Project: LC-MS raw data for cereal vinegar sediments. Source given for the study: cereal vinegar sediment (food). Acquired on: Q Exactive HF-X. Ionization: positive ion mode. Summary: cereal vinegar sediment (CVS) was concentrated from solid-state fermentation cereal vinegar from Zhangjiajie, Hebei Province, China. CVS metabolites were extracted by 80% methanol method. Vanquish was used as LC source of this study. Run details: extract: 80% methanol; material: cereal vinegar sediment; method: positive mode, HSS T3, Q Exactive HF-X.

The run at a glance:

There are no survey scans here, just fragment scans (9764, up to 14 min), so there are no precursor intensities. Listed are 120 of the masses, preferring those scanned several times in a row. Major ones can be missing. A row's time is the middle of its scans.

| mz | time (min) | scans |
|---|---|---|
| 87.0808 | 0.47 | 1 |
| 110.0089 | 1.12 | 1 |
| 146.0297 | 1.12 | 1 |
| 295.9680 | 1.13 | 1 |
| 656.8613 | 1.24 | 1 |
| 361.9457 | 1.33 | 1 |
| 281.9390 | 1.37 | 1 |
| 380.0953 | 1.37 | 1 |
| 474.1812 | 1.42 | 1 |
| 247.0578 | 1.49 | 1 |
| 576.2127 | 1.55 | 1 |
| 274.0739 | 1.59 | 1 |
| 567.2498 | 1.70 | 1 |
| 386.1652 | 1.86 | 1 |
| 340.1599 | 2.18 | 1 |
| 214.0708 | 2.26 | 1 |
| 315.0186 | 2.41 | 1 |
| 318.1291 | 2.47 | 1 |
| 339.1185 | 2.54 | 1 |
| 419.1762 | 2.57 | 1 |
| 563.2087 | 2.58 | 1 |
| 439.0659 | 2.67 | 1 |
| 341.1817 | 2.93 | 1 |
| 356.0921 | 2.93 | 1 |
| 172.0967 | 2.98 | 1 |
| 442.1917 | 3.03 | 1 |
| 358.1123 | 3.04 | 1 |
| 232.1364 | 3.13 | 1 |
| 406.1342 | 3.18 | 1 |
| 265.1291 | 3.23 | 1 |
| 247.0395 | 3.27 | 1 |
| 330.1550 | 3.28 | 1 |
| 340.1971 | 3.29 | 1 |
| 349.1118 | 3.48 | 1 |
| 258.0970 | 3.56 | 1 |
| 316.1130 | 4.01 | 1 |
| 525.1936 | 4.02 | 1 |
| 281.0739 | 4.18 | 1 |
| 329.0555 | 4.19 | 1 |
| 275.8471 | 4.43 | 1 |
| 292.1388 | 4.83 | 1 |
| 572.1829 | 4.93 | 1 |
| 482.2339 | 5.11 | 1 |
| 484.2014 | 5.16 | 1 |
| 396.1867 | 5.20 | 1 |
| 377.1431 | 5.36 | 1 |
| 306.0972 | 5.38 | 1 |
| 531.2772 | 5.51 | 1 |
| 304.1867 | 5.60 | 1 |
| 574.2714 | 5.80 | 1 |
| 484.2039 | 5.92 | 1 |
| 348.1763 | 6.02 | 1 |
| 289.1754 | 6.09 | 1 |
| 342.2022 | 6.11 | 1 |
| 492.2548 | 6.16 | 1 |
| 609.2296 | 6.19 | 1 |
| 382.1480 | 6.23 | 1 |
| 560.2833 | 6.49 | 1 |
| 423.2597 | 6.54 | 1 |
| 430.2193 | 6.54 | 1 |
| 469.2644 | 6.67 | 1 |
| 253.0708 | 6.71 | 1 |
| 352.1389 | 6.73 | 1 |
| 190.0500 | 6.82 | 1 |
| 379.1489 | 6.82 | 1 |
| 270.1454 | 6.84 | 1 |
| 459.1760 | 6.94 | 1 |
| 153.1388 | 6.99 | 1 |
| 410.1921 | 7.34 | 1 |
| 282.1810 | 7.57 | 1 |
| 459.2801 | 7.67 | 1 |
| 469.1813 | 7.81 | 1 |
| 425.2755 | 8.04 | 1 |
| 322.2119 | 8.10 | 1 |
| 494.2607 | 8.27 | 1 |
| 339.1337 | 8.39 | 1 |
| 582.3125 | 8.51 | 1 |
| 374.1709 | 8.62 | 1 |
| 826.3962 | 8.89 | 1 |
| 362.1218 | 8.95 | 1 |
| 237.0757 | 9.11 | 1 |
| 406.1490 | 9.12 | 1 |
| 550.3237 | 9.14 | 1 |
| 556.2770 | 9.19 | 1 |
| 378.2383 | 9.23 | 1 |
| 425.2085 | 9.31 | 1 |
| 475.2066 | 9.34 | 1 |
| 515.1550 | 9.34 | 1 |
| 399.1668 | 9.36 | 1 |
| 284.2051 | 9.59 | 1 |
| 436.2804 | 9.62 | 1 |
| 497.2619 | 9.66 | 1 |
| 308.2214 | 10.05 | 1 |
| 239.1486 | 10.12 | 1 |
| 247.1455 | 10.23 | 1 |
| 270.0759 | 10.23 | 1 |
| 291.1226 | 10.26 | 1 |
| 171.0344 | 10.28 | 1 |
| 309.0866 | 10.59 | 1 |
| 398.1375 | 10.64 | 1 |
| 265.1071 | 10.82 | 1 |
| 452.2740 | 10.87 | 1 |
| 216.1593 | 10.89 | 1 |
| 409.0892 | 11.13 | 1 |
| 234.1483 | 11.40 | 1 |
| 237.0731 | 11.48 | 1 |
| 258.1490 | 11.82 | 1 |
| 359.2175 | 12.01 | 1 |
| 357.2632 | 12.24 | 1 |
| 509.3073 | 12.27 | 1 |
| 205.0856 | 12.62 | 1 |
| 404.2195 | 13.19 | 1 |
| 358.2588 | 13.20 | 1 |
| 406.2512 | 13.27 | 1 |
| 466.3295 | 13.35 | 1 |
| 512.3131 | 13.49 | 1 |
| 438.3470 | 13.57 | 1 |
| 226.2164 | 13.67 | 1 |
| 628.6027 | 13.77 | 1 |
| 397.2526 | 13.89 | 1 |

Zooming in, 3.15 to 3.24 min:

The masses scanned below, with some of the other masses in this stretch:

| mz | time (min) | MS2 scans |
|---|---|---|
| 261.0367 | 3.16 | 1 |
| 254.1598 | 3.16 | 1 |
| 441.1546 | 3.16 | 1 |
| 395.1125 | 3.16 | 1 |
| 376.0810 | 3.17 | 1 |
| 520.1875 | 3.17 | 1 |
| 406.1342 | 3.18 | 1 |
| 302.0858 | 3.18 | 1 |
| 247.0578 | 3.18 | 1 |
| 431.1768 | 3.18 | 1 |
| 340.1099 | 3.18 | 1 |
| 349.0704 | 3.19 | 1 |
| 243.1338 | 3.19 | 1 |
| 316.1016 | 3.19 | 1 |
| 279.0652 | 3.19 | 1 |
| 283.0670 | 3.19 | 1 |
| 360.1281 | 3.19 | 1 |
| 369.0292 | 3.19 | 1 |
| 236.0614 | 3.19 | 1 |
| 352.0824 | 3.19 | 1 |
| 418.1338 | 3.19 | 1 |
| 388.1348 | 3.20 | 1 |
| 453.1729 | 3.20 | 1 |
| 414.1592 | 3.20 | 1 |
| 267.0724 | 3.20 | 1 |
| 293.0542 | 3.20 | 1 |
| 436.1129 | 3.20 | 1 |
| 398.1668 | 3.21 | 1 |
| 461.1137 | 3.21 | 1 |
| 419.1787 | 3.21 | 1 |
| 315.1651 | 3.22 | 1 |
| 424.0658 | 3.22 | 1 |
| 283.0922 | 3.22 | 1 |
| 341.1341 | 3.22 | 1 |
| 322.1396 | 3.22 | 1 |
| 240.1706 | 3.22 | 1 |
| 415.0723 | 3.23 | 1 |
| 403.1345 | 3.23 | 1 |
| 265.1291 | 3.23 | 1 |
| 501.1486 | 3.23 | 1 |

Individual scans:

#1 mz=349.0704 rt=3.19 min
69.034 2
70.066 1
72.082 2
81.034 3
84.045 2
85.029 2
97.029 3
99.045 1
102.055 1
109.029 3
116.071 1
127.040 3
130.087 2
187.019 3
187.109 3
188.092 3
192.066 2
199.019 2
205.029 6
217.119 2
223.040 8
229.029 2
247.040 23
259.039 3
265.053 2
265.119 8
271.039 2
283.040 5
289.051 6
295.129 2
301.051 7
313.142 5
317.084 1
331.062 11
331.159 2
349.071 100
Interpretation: Mass differences fit H2O to 331.062, C2H4O2 to 289.051, C6H10O5 to 187.019. Small ions: 130.087 C6H12NO2+, 127.040 C6H7O3+, 116.071 C5H10NO2+, 109.029 C6H5O2+, 102.055 C4H8NO2+, 99.045 C5H7O2+, 97.029 C5H5O2+, 85.029 C4H5O2+, 84.045 C4H6NO+, 81.034 C5H5O+, 72.082 C4H10N+, 70.066 C4H8N+, 69.034 C4H5O+.

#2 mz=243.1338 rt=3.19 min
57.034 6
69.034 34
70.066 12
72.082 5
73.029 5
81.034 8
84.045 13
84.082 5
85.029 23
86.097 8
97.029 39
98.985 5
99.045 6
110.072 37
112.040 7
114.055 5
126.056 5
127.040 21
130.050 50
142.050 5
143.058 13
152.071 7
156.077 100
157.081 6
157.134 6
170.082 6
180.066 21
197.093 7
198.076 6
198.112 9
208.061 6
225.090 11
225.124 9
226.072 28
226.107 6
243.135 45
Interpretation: Ion formula C11H19N2O4+; adduct and structure open. Class: Carboxylic acids and derivatives.
Annotated peaks: 57.034 C3H5O+; 69.034 C4H5O+; 70.066 C4H8N+; 72.082 C4H10N+; 73.029 C3H5O2+; 81.034 C5H5O+; 84.045 C4H6NO+; 84.082 C5H10N+; 85.029 C4H5O2+; 86.097 C5H12N+; 97.029 C5H5O2+; 99.045 C5H7O2+; 112.040 C5H6NO2+; 114.055 C5H8NO2+; 126.056 C6H8NO2+; 127.040 C6H7O3+; 130.050 C5H8NO3+; 142.050 C6H8NO3+; 152.071 C8H10NO2+; 157.134 C8H17N2O+; 170.082 C8H12NO3+; 180.066 C9H10NO3+; 197.093 C9H13N2O3+; 198.076 C9H12NO4+; 198.112 C10H16NO3+; 225.124 C11H17N2O3+; 243.135 C11H19N2O4+ (precursor)

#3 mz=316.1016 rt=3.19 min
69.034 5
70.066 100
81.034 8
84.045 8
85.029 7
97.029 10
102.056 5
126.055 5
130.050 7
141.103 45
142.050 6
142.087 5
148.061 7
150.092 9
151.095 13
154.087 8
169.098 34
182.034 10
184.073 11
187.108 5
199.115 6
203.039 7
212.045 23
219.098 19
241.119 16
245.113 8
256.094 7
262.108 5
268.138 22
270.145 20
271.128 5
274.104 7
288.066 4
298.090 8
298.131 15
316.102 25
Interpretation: Small ions: 169.098 C8H13N2O2+, 154.087 C8H12NO2+, 150.092 C9H12NO+, 148.061 C5H10NO4+, 142.087 C7H12NO2+, 142.050 C6H8NO3+, 141.103 C7H13N2O+, 130.050 C5H8NO3+, 102.056 C4H8NO2+, 97.029 C5H5O2+, 85.029 C4H5O2+, 84.045 C4H6NO+, 81.034 C5H5O+, 70.066 C4H8N+. Tentative formulas, best first: C12H15N5NaO4+ 0.11.

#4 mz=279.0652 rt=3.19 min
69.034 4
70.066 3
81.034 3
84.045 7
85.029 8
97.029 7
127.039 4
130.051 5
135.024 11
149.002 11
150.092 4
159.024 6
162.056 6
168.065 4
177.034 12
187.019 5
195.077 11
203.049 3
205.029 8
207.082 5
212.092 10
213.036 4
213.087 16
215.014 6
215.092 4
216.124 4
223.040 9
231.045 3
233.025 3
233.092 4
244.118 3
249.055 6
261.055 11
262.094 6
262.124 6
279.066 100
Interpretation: Probably not a sample metabolite as such: calcium adduct ion, CaC11H15N2O4+.

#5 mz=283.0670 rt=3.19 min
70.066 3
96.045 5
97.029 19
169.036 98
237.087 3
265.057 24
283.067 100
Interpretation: C10H11N4O6+; most likely C10H10N4O6 as [M+H]+. No structure assigned.
Annotated peaks: 96.045 C5H6NO+; 97.029 C5H5O2+; 169.036 C5H5N4O3+; 265.057 C10H9N4O5+; 283.067 C10H11N4O6+ (precursor)

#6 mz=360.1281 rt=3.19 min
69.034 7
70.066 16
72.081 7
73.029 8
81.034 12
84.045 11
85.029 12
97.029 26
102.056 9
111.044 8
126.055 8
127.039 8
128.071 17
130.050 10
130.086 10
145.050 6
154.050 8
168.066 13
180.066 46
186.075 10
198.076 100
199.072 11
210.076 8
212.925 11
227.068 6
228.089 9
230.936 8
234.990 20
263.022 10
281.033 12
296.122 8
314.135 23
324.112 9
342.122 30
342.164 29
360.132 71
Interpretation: Mass differences fit C6H10O5 to 198.076, C6H12O6 to 180.066. Small ions: 154.050 C7H8NO3+, 130.050 C5H8NO3+, 128.071 C6H10NO2+, 127.039 C6H7O3+, 126.055 C6H8NO2+, 111.044 C6H7O2+, 102.056 C4H8NO2+, 97.029 C5H5O2+, 85.029 C4H5O2+, 84.045 C4H6NO+, 81.034 C5H5O+, 73.029 C3H5O2+, 72.081 C4H10N+, 70.066 C4H8N+, 69.034 C4H5O+.

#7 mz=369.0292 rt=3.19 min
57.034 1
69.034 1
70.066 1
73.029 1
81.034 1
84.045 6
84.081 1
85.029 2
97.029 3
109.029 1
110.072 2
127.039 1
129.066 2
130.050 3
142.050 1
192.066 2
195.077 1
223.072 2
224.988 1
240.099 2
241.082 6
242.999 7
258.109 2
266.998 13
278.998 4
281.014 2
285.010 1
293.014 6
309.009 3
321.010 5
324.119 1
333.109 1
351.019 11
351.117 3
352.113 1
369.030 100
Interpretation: Mass differences fit H2O to 351.019, C2H4O2 to 309.009. Small ions: 142.050 C6H8NO3+, 130.050 C5H8NO3+, 129.066 C5H9N2O2+, 110.072 C5H8N3+, 109.029 C6H5O2+, 97.029 C5H5O2+, 85.029 C4H5O2+, 84.081 C5H10N+, 84.045 C4H6NO+, 81.034 C5H5O+, 73.029 C3H5O2+, 70.066 C4H8N+, 69.034 C4H5O+, 57.034 C3H5O+. Tentative formulas, best first: C11H18BrN2O7+ 0.34.

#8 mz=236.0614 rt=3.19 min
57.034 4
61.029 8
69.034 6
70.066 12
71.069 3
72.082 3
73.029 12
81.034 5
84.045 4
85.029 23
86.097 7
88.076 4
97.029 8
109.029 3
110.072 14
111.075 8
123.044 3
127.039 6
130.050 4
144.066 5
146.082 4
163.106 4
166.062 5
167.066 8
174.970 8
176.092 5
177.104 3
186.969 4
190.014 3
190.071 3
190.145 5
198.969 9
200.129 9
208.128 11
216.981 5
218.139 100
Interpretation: Small ions: 110.072 C5H8N3+, 97.029 C5H5O2+, 86.097 C5H12N+, 85.029 C4H5O2+, 73.029 C3H5O2+, 70.066 C4H8N+, 69.034 C4H5O+, 61.029 C2H5O2+.

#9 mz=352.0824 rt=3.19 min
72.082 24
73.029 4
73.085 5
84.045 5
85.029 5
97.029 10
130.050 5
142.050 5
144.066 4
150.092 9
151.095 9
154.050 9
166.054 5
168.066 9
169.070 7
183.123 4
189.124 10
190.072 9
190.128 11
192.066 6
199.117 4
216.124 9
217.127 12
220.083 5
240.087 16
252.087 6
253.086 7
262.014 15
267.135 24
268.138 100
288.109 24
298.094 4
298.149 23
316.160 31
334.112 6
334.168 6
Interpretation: Small ions: 168.066 C8H10NO3+, 154.050 C7H8NO3+, 150.092 C9H12NO+, 97.029 C5H5O2+, 85.029 C4H5O2+, 72.082 C4H10N+.

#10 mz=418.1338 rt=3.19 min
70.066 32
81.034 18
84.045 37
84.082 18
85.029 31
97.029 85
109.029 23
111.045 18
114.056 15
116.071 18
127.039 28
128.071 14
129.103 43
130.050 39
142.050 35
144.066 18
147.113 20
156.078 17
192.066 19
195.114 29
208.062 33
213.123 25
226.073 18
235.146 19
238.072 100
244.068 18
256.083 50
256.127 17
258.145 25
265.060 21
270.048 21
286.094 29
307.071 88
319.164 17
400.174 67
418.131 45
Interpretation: Best ion formula, uncertain: C17H24NO11+. This ion alone may not settle the call.
Annotated peaks: 70.066 C4H8N+; 81.034 C5H5O+; 84.045 C4H6NO+; 84.082 C5H10N+; 85.029 C4H5O2+; 97.029 C5H5O2+; 109.029 C6H5O2+; 111.045 C6H7O2+; 114.056 C5H8NO2+; 116.071 C5H10NO2+; 127.039 C6H7O3+; 128.071 C6H10NO2+; 130.050 C5H8NO3+; 142.050 C6H8NO3+; 144.066 C6H10NO3+; 192.066 C10H10NO3+; 208.062 C10H10NO4+; 226.073 C10H12NO5+; 238.072 C11H12NO5+; 244.068 C6H14NO9+; 256.083 C11H14NO6+; 265.060 C12H11NO6+•; 270.048 C7H12NO10+; 286.094 C12H16NO7+; 307.071 C14H13NO7+•

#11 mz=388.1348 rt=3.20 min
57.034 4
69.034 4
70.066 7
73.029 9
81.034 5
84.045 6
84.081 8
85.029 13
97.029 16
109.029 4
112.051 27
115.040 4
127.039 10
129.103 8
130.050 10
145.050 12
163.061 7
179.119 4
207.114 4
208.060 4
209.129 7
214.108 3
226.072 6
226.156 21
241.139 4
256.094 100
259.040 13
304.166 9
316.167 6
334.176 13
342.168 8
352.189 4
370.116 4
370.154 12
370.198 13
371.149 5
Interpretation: C15H22N3O9+; most likely C15H21N3O9 as [M+H]+. No structure assigned.
Annotated peaks: 57.034 C3H5O+; 69.034 C4H5O+; 70.066 C4H8N+; 73.029 C3H5O2+; 81.034 C5H5O+; 84.045 C4H6NO+; 84.081 C5H10N+; 85.029 C4H5O2+; 97.029 C5H5O2+; 112.051 C4H6N3O+; 115.040 C5H7O3+; 127.039 C6H7O3+; 129.103 C6H13N2O+; 130.050 C5H8NO3+; 145.050 C6H9O4+; 163.061 C6H11O5+; 207.114 C11H15N2O2+; 209.129 C11H17N2O2+; 226.072 C10H12NO5+; 226.156 C11H20N3O2+; 256.094 C10H14N3O5+

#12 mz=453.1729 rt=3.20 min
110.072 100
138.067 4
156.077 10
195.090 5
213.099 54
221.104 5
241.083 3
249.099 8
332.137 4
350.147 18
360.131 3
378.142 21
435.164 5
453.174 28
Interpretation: C18H25N6O8+; most likely C18H24N6O8 as [M+H]+. No structure assigned. Class: Polypeptides.
Annotated peaks: 110.072 C5H8N3+; 156.077 C6H10N3O2+; 213.099 C8H13N4O3+; 221.104 C10H13N4O2+; 249.099 C11H13N4O3+; 350.147 C15H20N5O5+; 378.142 C16H20N5O6+; 435.164 C18H23N6O7+; 453.174 C18H25N6O8+ (precursor)
Candidates, with the chance of each: 17% O=C(O)CCC(NC(=O)C1CCC(=O)N1)C(=O)NC(Cc1cnc[nH]1)C(=O)NCC(=O)O as [M+H]+ (in silico); 3% NC(CCC(=O)O)C(=O)NC(CCC(=O)O)C(=O)NC(Cc1cnc[nH]1)C(=O)NCC(=O)O as [M+H-H2O]+ (in silico); 80% something else

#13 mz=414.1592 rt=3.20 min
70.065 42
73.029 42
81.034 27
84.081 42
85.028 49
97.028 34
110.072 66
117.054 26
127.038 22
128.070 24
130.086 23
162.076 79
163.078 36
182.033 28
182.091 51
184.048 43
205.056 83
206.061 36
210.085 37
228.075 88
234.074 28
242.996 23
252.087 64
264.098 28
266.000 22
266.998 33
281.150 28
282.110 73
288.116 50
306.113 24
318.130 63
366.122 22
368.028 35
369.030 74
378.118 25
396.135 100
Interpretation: Small ions: 110.072 C5H8N3+, 85.028 C4H5O2+, 84.081 C5H10N+, 81.034 C5H5O+, 73.029 C3H5O2+, 70.065 C4H8N+.

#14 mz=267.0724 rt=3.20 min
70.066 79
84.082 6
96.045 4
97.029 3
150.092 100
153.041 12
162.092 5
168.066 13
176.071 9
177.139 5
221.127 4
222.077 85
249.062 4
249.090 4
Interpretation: Small ions: 168.066 C8H10NO3+, 70.066 C4H8N+.

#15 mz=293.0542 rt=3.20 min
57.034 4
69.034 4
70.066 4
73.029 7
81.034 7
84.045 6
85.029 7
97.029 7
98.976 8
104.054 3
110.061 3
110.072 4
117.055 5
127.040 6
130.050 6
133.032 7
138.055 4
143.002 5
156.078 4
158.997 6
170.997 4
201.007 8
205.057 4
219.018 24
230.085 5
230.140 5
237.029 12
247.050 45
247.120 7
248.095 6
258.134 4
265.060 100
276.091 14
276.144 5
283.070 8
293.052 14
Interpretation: Likely metal adduct ion.

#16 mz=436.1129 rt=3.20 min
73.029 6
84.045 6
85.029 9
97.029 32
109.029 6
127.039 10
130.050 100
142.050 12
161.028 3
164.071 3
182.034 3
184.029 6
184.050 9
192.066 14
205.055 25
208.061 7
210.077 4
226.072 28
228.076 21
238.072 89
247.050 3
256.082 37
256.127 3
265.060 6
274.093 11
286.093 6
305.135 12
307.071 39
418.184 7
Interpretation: Mass differences fit C5H7NO3 to 307.071. Small ions: 142.050 C6H8NO3+, 130.050 C5H8NO3+, 127.039 C6H7O3+, 109.029 C6H5O2+, 97.029 C5H5O2+, 85.029 C4H5O2+, 84.045 C4H6NO+, 73.029 C3H5O2+.

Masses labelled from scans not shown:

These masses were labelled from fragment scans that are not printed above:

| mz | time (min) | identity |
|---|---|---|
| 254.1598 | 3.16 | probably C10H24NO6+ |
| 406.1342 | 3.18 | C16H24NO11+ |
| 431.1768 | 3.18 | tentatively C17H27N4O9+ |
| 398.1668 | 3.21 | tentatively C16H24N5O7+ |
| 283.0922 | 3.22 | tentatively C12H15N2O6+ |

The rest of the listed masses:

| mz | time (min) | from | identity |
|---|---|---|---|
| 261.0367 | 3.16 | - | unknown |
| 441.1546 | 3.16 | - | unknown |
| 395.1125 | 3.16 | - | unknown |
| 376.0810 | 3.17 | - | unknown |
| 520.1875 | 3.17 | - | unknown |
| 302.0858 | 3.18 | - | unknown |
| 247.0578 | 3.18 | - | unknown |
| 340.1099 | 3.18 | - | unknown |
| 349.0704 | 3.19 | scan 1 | unknown |
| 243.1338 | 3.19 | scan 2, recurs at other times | C11H19N2O4+ (perhaps background, or a peak's tail) |
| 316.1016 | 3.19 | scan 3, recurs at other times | unknown (perhaps background, or a peak's tail) |
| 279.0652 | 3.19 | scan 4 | probably a calcium adduct ion |
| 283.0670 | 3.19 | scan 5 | probably C10H10N4O6 [M+H]+ |
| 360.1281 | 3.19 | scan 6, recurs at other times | unknown (perhaps background, or a peak's tail) |
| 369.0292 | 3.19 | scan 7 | unknown |
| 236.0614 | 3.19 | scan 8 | unknown |
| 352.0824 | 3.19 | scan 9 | unknown |
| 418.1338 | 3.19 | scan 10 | tentatively C17H24NO11+ |
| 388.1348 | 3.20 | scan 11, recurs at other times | probably C15H21N3O9 [M+H]+ (perhaps background, or a peak's tail) |
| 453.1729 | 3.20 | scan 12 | probably C18H24N6O8 [M+H]+ |
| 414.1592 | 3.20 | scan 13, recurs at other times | unknown (perhaps background, or a peak's tail) |
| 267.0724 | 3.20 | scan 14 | unknown |
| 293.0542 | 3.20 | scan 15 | probably a metal adduct ion |
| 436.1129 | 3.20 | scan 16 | unknown |
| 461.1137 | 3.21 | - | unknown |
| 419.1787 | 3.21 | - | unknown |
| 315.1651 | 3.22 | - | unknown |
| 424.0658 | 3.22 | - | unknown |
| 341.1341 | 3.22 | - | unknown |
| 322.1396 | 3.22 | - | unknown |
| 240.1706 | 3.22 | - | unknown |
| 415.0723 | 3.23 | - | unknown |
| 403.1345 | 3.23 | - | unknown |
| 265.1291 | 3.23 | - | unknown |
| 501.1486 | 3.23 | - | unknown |